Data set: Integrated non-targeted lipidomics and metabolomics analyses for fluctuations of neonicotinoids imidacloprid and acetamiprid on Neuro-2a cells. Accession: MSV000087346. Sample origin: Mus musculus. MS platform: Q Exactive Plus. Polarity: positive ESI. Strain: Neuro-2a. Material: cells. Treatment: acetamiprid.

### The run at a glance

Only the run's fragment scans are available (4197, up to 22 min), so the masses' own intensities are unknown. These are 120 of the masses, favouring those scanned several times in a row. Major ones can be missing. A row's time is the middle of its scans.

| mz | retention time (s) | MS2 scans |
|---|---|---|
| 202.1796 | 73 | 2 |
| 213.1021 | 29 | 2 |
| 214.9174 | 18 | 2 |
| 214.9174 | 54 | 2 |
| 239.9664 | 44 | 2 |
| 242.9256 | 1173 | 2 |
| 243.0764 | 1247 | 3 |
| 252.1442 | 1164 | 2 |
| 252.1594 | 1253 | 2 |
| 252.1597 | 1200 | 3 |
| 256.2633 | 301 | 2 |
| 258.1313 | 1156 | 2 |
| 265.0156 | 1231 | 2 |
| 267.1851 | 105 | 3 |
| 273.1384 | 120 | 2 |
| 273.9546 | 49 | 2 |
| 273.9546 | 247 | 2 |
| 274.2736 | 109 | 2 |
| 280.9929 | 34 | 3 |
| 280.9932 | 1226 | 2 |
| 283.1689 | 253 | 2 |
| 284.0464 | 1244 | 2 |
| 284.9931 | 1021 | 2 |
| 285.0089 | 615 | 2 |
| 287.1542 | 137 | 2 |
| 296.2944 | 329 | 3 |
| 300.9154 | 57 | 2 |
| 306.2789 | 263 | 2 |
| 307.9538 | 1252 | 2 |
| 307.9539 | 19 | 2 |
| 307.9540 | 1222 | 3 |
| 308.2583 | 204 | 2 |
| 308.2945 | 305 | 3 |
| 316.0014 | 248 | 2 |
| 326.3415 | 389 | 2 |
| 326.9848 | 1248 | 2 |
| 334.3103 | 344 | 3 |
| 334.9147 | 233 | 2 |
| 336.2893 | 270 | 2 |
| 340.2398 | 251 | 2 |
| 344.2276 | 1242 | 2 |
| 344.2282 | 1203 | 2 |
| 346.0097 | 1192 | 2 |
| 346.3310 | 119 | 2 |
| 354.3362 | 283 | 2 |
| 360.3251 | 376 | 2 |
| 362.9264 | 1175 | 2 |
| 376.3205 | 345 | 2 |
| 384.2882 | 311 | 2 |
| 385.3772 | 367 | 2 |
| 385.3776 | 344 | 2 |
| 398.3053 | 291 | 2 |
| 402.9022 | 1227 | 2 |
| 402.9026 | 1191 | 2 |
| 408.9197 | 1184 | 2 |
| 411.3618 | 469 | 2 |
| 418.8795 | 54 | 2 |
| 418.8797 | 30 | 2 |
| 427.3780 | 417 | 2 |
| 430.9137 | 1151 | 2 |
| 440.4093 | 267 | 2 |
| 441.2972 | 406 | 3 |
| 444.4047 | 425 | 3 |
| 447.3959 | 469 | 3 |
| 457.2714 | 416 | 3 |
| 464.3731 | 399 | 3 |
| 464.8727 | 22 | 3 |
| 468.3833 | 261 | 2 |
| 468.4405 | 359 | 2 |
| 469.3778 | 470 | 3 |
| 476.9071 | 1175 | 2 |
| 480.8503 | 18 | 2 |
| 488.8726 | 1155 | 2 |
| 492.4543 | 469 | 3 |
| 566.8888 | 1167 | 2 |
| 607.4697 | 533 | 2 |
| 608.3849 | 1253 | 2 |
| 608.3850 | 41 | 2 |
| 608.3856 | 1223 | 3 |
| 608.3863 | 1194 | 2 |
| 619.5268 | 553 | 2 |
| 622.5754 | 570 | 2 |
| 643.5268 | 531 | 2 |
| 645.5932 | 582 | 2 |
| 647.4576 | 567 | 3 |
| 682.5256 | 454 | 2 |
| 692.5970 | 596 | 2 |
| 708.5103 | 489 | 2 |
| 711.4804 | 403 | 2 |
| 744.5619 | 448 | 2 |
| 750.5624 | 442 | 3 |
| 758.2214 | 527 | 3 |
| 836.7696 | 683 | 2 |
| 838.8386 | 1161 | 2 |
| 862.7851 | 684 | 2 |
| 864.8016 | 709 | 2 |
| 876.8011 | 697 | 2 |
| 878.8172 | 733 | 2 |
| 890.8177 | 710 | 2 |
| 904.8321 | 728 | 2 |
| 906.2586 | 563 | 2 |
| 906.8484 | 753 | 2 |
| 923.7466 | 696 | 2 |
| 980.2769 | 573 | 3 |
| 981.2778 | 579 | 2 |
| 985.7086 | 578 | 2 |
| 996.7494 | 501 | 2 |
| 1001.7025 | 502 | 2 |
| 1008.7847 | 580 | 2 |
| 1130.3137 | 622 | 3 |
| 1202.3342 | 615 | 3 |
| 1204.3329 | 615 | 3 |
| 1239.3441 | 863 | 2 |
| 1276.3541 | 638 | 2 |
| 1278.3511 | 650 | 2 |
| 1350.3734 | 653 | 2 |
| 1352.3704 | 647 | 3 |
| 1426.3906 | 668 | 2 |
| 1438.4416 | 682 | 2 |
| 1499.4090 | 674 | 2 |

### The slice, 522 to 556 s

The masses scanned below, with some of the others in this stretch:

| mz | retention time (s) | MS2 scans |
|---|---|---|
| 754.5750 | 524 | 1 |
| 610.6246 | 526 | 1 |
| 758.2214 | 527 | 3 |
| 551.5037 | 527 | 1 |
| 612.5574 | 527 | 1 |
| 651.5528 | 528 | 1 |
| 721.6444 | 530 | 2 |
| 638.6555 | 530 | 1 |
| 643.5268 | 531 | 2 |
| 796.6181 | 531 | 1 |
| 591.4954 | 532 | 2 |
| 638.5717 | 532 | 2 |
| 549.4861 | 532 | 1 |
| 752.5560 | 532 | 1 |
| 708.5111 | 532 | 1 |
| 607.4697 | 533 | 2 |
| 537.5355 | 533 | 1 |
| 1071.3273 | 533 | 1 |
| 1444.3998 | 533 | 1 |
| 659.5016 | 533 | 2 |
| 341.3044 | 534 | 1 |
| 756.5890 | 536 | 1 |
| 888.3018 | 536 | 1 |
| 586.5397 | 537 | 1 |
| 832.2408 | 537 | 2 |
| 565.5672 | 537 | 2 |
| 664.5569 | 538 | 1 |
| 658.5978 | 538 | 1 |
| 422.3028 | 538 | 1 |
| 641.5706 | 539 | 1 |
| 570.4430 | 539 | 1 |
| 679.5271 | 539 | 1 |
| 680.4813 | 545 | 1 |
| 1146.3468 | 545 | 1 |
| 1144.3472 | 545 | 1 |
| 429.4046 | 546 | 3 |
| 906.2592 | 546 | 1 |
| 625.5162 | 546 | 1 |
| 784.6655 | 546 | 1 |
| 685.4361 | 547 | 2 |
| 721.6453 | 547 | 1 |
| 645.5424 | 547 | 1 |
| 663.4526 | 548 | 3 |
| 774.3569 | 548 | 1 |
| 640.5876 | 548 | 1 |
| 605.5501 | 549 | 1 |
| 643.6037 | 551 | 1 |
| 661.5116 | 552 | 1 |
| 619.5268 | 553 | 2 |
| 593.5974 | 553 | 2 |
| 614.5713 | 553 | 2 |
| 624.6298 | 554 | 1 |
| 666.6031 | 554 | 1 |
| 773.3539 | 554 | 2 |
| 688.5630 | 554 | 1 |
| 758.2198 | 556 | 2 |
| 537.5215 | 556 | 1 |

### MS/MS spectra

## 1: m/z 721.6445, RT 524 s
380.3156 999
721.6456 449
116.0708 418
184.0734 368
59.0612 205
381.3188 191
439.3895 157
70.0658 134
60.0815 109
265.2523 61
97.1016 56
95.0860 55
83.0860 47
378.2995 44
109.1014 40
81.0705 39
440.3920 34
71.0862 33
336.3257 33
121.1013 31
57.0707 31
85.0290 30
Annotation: By mass alone: 116.0708 C5H10NO2+, 97.1016 C7H13+, 95.0860 C7H11+, 70.0658 C4H8N+, 60.0815 C3H10N+, 59.0612 C2H7N2+. No confident formula. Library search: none.

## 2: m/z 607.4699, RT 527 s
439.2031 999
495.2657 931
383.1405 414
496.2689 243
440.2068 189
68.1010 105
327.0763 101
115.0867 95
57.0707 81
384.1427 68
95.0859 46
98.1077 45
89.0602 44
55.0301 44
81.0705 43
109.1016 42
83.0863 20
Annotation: Ion formula probably C35H68KO5+. Another ion of the same compound would help confirm this. Some main peaks are unassigned, so the spectrum may be mixed.

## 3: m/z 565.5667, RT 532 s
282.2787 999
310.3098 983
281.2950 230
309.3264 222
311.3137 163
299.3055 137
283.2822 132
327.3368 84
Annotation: Likely N-[2-(hexadecanoylamino)ethyl]octadecanamide, CCCCCCCCCCCCCCCCCC(=O)NCCNC(=O)CCCCCCCCCCCCCCC or a close isomer (C36H72N2O2, [M+H]+). Class: Fatty Acyls.
Peak assignments: m/z 281.2950 C18H37N2+; m/z 282.2787 C18H36NO+; m/z 299.3055 C18H39N2O+; m/z 309.3264 C20H41N2+; m/z 310.3098 C20H40NO+; m/z 327.3368 C20H43N2O+

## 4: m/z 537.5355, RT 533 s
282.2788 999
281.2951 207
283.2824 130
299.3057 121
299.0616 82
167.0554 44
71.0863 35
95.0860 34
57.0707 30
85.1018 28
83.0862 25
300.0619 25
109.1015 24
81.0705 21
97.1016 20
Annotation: Likely N-[2-(hexadecanoylamino)ethyl]hexadecanamide, CCCCCCCCCCCCCCCC(=O)NCCNC(=O)CCCCCCCCCCCCCCC or a close isomer (C34H68N2O2, [M+H]+). Class: Fatty Acyls.
Peak assignments: m/z 281.2951 C18H37N2+; m/z 282.2788 C18H36NO+; m/z 299.3057 C18H39N2O+

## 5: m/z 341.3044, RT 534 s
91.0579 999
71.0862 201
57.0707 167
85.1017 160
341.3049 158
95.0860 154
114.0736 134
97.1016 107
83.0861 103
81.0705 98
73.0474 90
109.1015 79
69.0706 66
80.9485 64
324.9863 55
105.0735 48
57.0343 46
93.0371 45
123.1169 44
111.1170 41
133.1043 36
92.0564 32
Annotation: The ion is C21H41O3+.

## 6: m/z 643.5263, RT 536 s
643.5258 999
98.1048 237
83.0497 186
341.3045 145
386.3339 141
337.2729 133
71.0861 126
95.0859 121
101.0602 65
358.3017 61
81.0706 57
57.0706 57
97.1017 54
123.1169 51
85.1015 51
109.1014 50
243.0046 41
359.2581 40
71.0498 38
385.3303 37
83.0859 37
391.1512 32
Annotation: The ion is C39H72NaO5+. Class: Glycerolipids.
Peak assignments: m/z 57.0706 C4H9+; m/z 71.0498 C4H7O+; m/z 71.0861 C5H11+; m/z 81.0706 C6H9+; m/z 83.0497 C5H7O+; m/z 83.0859 C6H11+; m/z 85.1015 C6H13+; m/z 95.0859 C7H11+; m/z 97.1017 C7H13+; m/z 101.0602 C5H9O2+; m/z 109.1014 C8H13+; m/z 337.2729 C19H38NaO3+; m/z 341.3045 C21H41O3+; m/z 359.2581 C21H36NaO3+; m/z 643.5258 C39H72NaO5+ (precursor)

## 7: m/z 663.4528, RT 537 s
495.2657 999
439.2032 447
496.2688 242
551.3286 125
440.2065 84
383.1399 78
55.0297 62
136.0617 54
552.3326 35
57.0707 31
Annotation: [M+H]+ of C42H63O4P, probably Tris(2,4-di-tert-butylphenyl)phosphate, CC(C)(C)c1ccc(OP(=O)(Oc2ccc(C(C)(C)C)cc2C(C)(C)C)Oc2ccc(C(C)(C)C)cc2C(C)(C)C)c(C(C)(C)C)c1. Class: Organic phosphoric acids and derivatives.
Candidates for C42H63O4P [M+H]+, with the chance of each: Tris(2,4-di-tert-butylphenyl)phosphate, CC(C)(C)c1ccc(OP(=O)(Oc2ccc(C(C)(C)C)cc2C(C)(C)C)Oc2ccc(C(C)(C)C)cc2C(C)(C)C)c(C(C)(C)C)c1 0.81; something else 0.19
Peak assignments: m/z 383.1399 C22H24O4P+; m/z 439.2032 C26H32O4P+; m/z 495.2657 C30H40O4P+; m/z 551.3286 C34H48O4P+

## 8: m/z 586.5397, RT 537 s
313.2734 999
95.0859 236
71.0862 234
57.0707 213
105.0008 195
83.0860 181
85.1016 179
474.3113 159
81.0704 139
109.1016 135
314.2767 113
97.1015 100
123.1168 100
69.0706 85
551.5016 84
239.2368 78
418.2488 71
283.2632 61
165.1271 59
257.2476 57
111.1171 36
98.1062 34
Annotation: The fragments point to diacylglycerol: DG 16:0_16:0, C35H68O5, [M+NH4]+.
Peak assignments: m/z 57.0707 C4H9+; m/z 69.0706 C5H9+; m/z 71.0862 C5H11+; m/z 81.0704 C6H9+; m/z 83.0860 C6H11+; m/z 85.1016 C6H13+; m/z 95.0859 C7H11+; m/z 97.1015 C7H13+; m/z 109.1016 C8H13+; m/z 165.1271 C11H17O+; m/z 239.2368 C16H31O+; m/z 257.2476 C16H33O2+; m/z 283.2632 C18H35O2+; m/z 313.2734 C19H37O3+

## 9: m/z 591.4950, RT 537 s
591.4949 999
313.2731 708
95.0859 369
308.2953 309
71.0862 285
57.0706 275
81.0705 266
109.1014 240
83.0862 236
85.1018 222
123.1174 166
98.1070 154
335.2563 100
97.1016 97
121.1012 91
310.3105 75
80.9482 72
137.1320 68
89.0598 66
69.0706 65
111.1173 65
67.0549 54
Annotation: Ion formula probably C35H68NaO5+.
Peak assignments: m/z 57.0706 C4H9+; m/z 67.0549 C5H7+; m/z 69.0706 C5H9+; m/z 71.0862 C5H11+; m/z 81.0705 C6H9+; m/z 83.0862 C6H11+; m/z 85.1018 C6H13+; m/z 95.0859 C7H11+; m/z 97.1016 C7H13+; m/z 109.1014 C8H13+; m/z 111.1173 C8H15+; m/z 121.1012 C9H13+; m/z 137.1320 C10H17+; m/z 313.2731 C19H37O3+; m/z 335.2563 C19H36NaO3+; m/z 591.4949 C35H68NaO5+ (precursor)

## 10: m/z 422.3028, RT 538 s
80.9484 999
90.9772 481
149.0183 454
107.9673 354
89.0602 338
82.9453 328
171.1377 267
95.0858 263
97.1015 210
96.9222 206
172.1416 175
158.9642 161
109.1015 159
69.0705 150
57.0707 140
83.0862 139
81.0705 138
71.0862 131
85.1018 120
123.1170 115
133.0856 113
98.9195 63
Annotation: The ion is C23H45KNO3+. Another ion of the same compound would help confirm this. Some main peaks are unassigned, so the spectrum may be mixed.

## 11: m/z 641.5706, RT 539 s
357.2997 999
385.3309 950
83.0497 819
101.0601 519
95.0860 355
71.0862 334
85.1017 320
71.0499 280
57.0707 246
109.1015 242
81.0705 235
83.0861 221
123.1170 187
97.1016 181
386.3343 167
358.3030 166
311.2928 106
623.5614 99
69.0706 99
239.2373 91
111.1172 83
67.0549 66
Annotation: [M+H]+ of C39H76O6; a weak lead is CCCCCCCCCCCCCCCCCC(=O)OCC(CO)(CO)COC(=O)CCCCCCCCCCCCCCC or something close to it.
Peak assignments: m/z 57.0707 C4H9+; m/z 67.0549 C5H7+; m/z 69.0706 C5H9+; m/z 71.0499 C4H7O+; m/z 71.0862 C5H11+; m/z 81.0705 C6H9+; m/z 83.0497 C5H7O+; m/z 83.0861 C6H11+; m/z 85.1017 C6H13+; m/z 95.0860 C7H11+; m/z 97.1016 C7H13+; m/z 101.0601 C5H9O2+; m/z 109.1015 C8H13+; m/z 111.1172 C8H15+; m/z 239.2373 C16H31O+; m/z 357.2997 C21H41O4+; m/z 385.3309 C23H45O4+; m/z 623.5614 C39H75O5+ (loss of H2O)

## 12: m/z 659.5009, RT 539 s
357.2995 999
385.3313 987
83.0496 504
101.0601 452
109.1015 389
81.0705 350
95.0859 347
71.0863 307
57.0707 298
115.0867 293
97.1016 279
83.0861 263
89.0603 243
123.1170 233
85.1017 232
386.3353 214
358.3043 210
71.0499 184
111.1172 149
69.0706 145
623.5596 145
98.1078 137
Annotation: Ion formula probably C39H72KO5+.
Peak assignments: m/z 57.0707 C4H9+; m/z 69.0706 C5H9+; m/z 71.0499 C4H7O+; m/z 71.0863 C5H11+; m/z 81.0705 C6H9+; m/z 83.0496 C5H7O+; m/z 83.0861 C6H11+; m/z 85.1017 C6H13+; m/z 95.0859 C7H11+; m/z 97.1016 C7H13+; m/z 101.0601 C5H9O2+; m/z 109.1015 C8H13+; m/z 111.1172 C8H15+; m/z 357.2995 C21H41O4+; m/z 385.3313 C23H45O4+

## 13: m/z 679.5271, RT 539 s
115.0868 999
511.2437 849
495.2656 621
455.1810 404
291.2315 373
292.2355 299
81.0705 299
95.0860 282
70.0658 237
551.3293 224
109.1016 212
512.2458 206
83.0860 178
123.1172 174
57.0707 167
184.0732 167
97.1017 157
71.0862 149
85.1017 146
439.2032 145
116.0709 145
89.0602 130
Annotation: Appears at about the same time as scan 11, and together they fit one molecule, C39H76O6, as [M+H]+ there and [M+K]+ here. Going by this scan only: By mass alone: 116.0709 C5H10NO2+, 115.0868 C5H11N2O+, 109.1016 C8H13+, 97.1017 C7H13+, 95.0860 C7H11+, 89.0602 C4H9O2+, 85.1017 C6H13+, 83.0860 C6H11+, 81.0705 C6H9+, 71.0862 C5H11+, 70.0658 C4H8N+, 57.0707 C4H9+. Possible markers: 70.0658 (proline immonium). No confident formula. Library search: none.

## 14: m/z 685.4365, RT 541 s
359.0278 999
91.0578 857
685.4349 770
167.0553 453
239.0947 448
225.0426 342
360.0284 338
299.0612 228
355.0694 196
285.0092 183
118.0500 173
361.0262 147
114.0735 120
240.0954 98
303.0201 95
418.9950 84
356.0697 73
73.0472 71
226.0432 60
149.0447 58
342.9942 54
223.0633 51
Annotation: Reads as siloxane background ion. A better scan would help confirm this.

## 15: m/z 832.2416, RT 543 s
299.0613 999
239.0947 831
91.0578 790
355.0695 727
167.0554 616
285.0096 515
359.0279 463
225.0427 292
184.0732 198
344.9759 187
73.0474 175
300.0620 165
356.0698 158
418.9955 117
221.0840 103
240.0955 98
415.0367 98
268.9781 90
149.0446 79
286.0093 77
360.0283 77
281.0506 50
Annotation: Reads as siloxane background ion.

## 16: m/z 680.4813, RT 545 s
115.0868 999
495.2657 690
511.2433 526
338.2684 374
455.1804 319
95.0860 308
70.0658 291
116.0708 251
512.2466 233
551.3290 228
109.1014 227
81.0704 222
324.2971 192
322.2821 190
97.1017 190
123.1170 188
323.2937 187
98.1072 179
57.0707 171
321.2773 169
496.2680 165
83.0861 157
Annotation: By mass alone: 116.0708 C5H10NO2+, 115.0868 C5H11N2O+, 109.1014 C8H13+, 97.1017 C7H13+, 95.0860 C7H11+, 83.0861 C6H11+, 81.0704 C6H9+, 70.0658 C4H8N+, 57.0707 C4H9+. Possible markers: 70.0658 (proline immonium). No confident formula. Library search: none.

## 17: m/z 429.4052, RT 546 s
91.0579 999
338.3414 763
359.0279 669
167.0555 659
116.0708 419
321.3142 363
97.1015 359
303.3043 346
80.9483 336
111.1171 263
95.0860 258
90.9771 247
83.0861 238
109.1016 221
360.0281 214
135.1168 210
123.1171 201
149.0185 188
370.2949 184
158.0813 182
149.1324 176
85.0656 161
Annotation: By mass alone: 149.1324 C11H17+, 135.1168 C10H15+, 116.0708 C5H10NO2+, 111.1171 C8H15+, 109.1016 C8H13+, 97.1015 C7H13+, 95.0860 C7H11+, 85.0656 C5H9O+, 83.0861 C6H11+. No confident formula. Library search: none.

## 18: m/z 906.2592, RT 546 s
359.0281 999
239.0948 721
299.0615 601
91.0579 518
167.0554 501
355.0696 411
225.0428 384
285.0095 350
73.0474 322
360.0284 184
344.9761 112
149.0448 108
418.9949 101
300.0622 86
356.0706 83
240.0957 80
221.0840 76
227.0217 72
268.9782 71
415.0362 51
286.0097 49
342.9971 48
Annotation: Reads as siloxane background ion.

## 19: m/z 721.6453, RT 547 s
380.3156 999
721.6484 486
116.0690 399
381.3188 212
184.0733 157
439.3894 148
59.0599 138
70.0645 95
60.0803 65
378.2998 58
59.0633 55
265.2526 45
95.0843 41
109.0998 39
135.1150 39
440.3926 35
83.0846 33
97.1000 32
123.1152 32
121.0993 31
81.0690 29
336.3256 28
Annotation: By mass alone: 60.0803 C3H10N+, 59.0599 C2H7N2+. No confident formula. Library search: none.

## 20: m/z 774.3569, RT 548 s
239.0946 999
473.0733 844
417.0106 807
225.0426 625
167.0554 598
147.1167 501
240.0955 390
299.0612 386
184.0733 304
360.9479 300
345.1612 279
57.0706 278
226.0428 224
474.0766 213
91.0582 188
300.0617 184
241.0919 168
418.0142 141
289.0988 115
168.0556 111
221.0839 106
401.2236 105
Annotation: By mass alone: 168.0556 C10H6N3+, 147.1167 C11H15+, 57.0706 C4H9+. No confident formula. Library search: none.

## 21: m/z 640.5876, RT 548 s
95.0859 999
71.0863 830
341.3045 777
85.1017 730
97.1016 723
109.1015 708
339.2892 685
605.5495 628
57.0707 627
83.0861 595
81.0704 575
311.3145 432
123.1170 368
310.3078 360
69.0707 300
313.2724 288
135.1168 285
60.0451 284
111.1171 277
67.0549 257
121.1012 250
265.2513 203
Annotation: The ion is C39H78NO5+. Class: Glycerolipids.
Peak assignments: m/z 57.0707 C4H9+; m/z 67.0549 C5H7+; m/z 69.0707 C5H9+; m/z 71.0863 C5H11+; m/z 81.0704 C6H9+; m/z 83.0861 C6H11+; m/z 85.1017 C6H13+; m/z 95.0859 C7H11+; m/z 97.1016 C7H13+; m/z 109.1015 C8H13+; m/z 111.1171 C8H15+; m/z 121.1012 C9H13+; m/z 135.1168 C10H15+; m/z 339.2892 C21H39O3+; m/z 341.3045 C21H41O3+; m/z 605.5495 C39H73O4+ (loss of H2O + NH3)

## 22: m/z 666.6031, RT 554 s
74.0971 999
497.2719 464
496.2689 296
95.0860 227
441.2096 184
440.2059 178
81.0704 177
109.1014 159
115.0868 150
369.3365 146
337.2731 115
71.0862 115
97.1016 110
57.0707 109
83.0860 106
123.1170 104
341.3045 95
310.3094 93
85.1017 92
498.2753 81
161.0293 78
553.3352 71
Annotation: The ion is C41H80NO5+. Class: Glycerolipids.
Peak assignments: m/z 57.0707 C4H9+; m/z 71.0862 C5H11+; m/z 81.0704 C6H9+; m/z 83.0860 C6H11+; m/z 85.1017 C6H13+; m/z 95.0860 C7H11+; m/z 97.1016 C7H13+; m/z 109.1014 C8H13+; m/z 337.2731 C21H37O3+; m/z 341.3045 C21H41O3+; m/z 369.3365 C23H45O3+

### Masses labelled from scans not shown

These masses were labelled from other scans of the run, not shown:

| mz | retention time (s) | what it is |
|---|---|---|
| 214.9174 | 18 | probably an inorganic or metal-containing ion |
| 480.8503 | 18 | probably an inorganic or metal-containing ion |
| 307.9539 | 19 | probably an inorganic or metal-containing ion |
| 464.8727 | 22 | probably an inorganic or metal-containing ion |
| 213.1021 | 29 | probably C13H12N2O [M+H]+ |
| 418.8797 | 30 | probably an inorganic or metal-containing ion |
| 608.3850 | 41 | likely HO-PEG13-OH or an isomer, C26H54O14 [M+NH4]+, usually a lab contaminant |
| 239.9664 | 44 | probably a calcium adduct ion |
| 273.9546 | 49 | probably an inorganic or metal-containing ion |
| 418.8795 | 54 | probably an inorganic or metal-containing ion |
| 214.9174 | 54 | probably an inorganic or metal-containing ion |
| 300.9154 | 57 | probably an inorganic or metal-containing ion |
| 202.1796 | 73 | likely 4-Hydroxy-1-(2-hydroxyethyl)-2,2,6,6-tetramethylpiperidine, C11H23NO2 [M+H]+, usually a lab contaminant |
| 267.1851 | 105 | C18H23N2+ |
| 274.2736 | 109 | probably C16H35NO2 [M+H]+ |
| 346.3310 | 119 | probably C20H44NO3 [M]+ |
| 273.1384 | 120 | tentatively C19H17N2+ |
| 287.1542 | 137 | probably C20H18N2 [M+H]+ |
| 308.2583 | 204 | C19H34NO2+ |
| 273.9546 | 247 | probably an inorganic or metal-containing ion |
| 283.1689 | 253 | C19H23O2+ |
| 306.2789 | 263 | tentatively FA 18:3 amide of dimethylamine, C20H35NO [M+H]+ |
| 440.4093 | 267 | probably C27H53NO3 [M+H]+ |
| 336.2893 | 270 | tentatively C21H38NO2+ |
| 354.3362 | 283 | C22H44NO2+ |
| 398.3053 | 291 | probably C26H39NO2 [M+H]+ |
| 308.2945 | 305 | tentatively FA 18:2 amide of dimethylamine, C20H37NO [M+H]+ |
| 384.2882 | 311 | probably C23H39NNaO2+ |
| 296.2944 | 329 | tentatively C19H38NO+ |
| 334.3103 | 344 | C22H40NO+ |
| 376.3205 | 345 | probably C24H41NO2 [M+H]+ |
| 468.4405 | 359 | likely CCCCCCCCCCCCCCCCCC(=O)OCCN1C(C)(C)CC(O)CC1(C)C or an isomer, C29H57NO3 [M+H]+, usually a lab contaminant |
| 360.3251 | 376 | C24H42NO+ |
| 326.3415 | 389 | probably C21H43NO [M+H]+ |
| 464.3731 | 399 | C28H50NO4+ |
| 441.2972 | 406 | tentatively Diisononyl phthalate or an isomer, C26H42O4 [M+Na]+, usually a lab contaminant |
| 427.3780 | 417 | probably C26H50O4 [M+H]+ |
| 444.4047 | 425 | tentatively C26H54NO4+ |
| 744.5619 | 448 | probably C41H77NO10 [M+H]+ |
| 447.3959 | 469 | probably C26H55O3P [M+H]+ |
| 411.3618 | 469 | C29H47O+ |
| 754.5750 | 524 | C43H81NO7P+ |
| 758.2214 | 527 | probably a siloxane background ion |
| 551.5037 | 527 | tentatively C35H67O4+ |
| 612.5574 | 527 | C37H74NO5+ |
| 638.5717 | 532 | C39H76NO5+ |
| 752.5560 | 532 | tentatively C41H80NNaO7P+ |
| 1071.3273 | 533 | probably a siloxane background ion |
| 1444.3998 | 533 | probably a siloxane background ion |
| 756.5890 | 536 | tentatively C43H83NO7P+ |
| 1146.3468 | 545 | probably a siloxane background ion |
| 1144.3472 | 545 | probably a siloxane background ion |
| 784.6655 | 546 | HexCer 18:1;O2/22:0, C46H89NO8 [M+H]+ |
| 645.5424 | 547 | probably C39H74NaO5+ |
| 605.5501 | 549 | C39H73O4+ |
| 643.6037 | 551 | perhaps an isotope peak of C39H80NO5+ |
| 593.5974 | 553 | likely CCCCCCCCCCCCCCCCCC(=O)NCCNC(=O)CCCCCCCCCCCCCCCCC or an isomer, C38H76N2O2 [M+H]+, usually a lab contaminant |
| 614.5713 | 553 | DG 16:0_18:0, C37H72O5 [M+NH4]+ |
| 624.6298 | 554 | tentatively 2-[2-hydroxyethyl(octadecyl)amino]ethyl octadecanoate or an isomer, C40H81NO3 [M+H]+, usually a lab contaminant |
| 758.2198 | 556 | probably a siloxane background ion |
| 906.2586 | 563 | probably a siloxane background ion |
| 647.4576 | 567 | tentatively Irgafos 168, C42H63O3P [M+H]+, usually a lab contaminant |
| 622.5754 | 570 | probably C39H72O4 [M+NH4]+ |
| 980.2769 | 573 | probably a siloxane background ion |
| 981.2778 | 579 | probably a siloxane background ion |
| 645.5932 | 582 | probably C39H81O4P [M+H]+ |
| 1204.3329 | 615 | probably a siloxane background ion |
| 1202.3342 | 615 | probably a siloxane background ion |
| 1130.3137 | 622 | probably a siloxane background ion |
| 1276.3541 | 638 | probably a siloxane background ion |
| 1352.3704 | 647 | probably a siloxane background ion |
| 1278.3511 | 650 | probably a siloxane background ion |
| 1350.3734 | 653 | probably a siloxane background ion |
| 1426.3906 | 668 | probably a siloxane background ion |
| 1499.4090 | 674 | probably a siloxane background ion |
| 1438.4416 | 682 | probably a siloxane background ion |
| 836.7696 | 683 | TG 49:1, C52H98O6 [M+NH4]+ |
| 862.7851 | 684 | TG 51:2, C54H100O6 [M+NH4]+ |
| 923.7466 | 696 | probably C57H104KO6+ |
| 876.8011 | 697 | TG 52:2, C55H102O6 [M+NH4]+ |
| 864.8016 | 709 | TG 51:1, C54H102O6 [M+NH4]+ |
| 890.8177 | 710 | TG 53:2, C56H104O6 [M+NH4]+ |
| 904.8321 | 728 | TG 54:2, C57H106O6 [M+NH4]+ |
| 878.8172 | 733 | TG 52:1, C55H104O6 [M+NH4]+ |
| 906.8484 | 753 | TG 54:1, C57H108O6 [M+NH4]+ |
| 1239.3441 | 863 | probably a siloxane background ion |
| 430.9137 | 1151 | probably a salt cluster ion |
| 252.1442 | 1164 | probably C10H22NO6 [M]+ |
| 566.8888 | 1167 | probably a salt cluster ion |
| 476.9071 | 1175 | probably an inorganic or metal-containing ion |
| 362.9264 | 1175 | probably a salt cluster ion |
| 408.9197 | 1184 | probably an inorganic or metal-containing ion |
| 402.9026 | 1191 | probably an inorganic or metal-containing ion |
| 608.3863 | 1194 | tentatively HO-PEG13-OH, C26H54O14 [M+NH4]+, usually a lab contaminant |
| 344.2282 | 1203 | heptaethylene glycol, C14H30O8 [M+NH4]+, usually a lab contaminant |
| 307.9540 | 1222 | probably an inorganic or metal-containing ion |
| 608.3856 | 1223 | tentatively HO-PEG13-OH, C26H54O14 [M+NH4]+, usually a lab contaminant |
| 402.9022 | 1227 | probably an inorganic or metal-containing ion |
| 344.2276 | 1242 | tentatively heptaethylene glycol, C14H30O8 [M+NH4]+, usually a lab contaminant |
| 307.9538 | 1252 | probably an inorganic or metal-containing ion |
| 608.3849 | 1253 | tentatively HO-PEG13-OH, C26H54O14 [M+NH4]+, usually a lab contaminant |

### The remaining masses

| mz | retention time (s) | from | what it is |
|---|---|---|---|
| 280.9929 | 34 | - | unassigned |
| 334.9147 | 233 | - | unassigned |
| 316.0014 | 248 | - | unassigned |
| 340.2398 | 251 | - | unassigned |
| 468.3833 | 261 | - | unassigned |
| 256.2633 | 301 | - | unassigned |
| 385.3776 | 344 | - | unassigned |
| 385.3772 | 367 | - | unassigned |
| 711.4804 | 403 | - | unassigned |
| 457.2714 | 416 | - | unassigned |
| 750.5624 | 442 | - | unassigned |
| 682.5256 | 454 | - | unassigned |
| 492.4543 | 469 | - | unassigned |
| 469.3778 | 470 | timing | probably [M+Na]+ of the molecule that gives 447.3959 (C26H55O3P) |
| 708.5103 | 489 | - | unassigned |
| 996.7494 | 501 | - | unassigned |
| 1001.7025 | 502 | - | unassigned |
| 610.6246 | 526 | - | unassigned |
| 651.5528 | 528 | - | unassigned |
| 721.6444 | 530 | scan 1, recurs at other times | unassigned (perhaps background, or a peak's tail) |
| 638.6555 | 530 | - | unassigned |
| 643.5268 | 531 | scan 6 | C39H72NaO5+ |
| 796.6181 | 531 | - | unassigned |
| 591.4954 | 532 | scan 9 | tentatively C35H68NaO5+ |
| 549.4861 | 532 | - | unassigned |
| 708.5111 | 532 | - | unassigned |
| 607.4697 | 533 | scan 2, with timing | probably [M+K]+ of the molecule that gives 586.5397 (DG 16:0_16:0) |
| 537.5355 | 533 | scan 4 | likely N-[2-(hexadecanoylamino)ethyl]hexadecanamide or an isomer, C34H68N2O2 [M+H]+, usually a lab contaminant |
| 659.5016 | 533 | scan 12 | tentatively C39H72KO5+ |
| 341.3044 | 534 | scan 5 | probably C21H41O3+ |
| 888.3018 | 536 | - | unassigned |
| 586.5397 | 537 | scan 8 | DG 16:0_16:0, C35H68O5 [M+NH4]+ |
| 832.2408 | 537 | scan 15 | probably a siloxane background ion |
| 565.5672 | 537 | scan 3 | likely N-[2-(hexadecanoylamino)ethyl]octadecanamide or an isomer, C36H72N2O2 [M+H]+, usually a lab contaminant |
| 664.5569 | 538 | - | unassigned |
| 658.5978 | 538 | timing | probably [M+NH4]+ of the molecule that gives 641.5706 (C39H76O6) |
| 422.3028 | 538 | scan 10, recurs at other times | probably C23H45KNO3+ (the spectrum may be mixed) (perhaps background, or a peak's tail) |
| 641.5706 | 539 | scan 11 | tentatively CCCCCCCCCCCCCCCCCC(=O)OCC(CO)(CO)COC(=O)CCCCCCCCCCCCCCC or an isomer, C39H76O6 [M+H]+ |
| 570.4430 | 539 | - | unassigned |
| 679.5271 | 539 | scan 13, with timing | probably [M+K]+ of the molecule that gives 641.5706 (C39H76O6) |
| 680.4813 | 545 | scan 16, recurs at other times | unassigned (perhaps background, or a peak's tail) |
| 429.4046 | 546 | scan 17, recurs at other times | unassigned (perhaps background, or a peak's tail) |
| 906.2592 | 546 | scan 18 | probably a siloxane background ion |
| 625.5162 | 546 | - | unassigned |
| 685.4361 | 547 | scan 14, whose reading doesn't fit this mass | unassigned |
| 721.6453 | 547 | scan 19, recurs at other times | unassigned (perhaps background, or a peak's tail) |
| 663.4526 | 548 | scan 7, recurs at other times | likely Tris(2,4-di-tert-butylphenyl)phosphate, C42H63O4P [M+H]+, usually a lab contaminant (perhaps background, or a peak's tail) |
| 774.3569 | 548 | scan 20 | unassigned |
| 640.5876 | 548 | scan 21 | C39H78NO5+ |
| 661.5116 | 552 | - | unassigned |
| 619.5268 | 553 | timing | probably [M+Na]+ of the molecule that gives 614.5713 (DG 16:0_18:0) |
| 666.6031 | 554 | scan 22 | C41H80NO5+ |
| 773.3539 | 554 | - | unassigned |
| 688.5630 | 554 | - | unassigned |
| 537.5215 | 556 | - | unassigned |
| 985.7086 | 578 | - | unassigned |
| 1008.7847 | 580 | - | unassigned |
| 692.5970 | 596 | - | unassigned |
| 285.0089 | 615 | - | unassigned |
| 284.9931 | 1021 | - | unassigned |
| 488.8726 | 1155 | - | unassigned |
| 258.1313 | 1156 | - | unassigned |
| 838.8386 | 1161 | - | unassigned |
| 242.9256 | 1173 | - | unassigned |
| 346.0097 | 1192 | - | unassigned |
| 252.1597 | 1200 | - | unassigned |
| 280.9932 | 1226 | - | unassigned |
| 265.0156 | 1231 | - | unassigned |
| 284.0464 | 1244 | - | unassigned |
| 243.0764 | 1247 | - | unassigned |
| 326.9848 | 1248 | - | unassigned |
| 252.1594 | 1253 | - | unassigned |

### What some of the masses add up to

- At 469 s, 2 masses probably come from one molecule, C26H55O3P: 447.3959 [M+H]+ and 469.3778 [M+Na]+.
- At 537 s, 2 masses probably come from one molecule, DG 16:0_16:0 (C35H68O5): 586.5397 [M+NH4]+ and 607.4697 [M+K]+.
- At 539 s, 3 masses probably come from one molecule, tentatively CCCCCCCCCCCCCCCCCC(=O)OCC(CO)(CO)COC(=O)CCCCCCCCCCCCCCC or an isomer (C39H76O6): 641.5706 [M+H]+, 658.5978 [M+NH4]+ and 679.5271 [M+K]+.
- At 553 s, 2 masses probably come from one molecule, DG 16:0_18:0 (C37H72O5): 614.5713 [M+NH4]+ and 619.5268 [M+Na]+.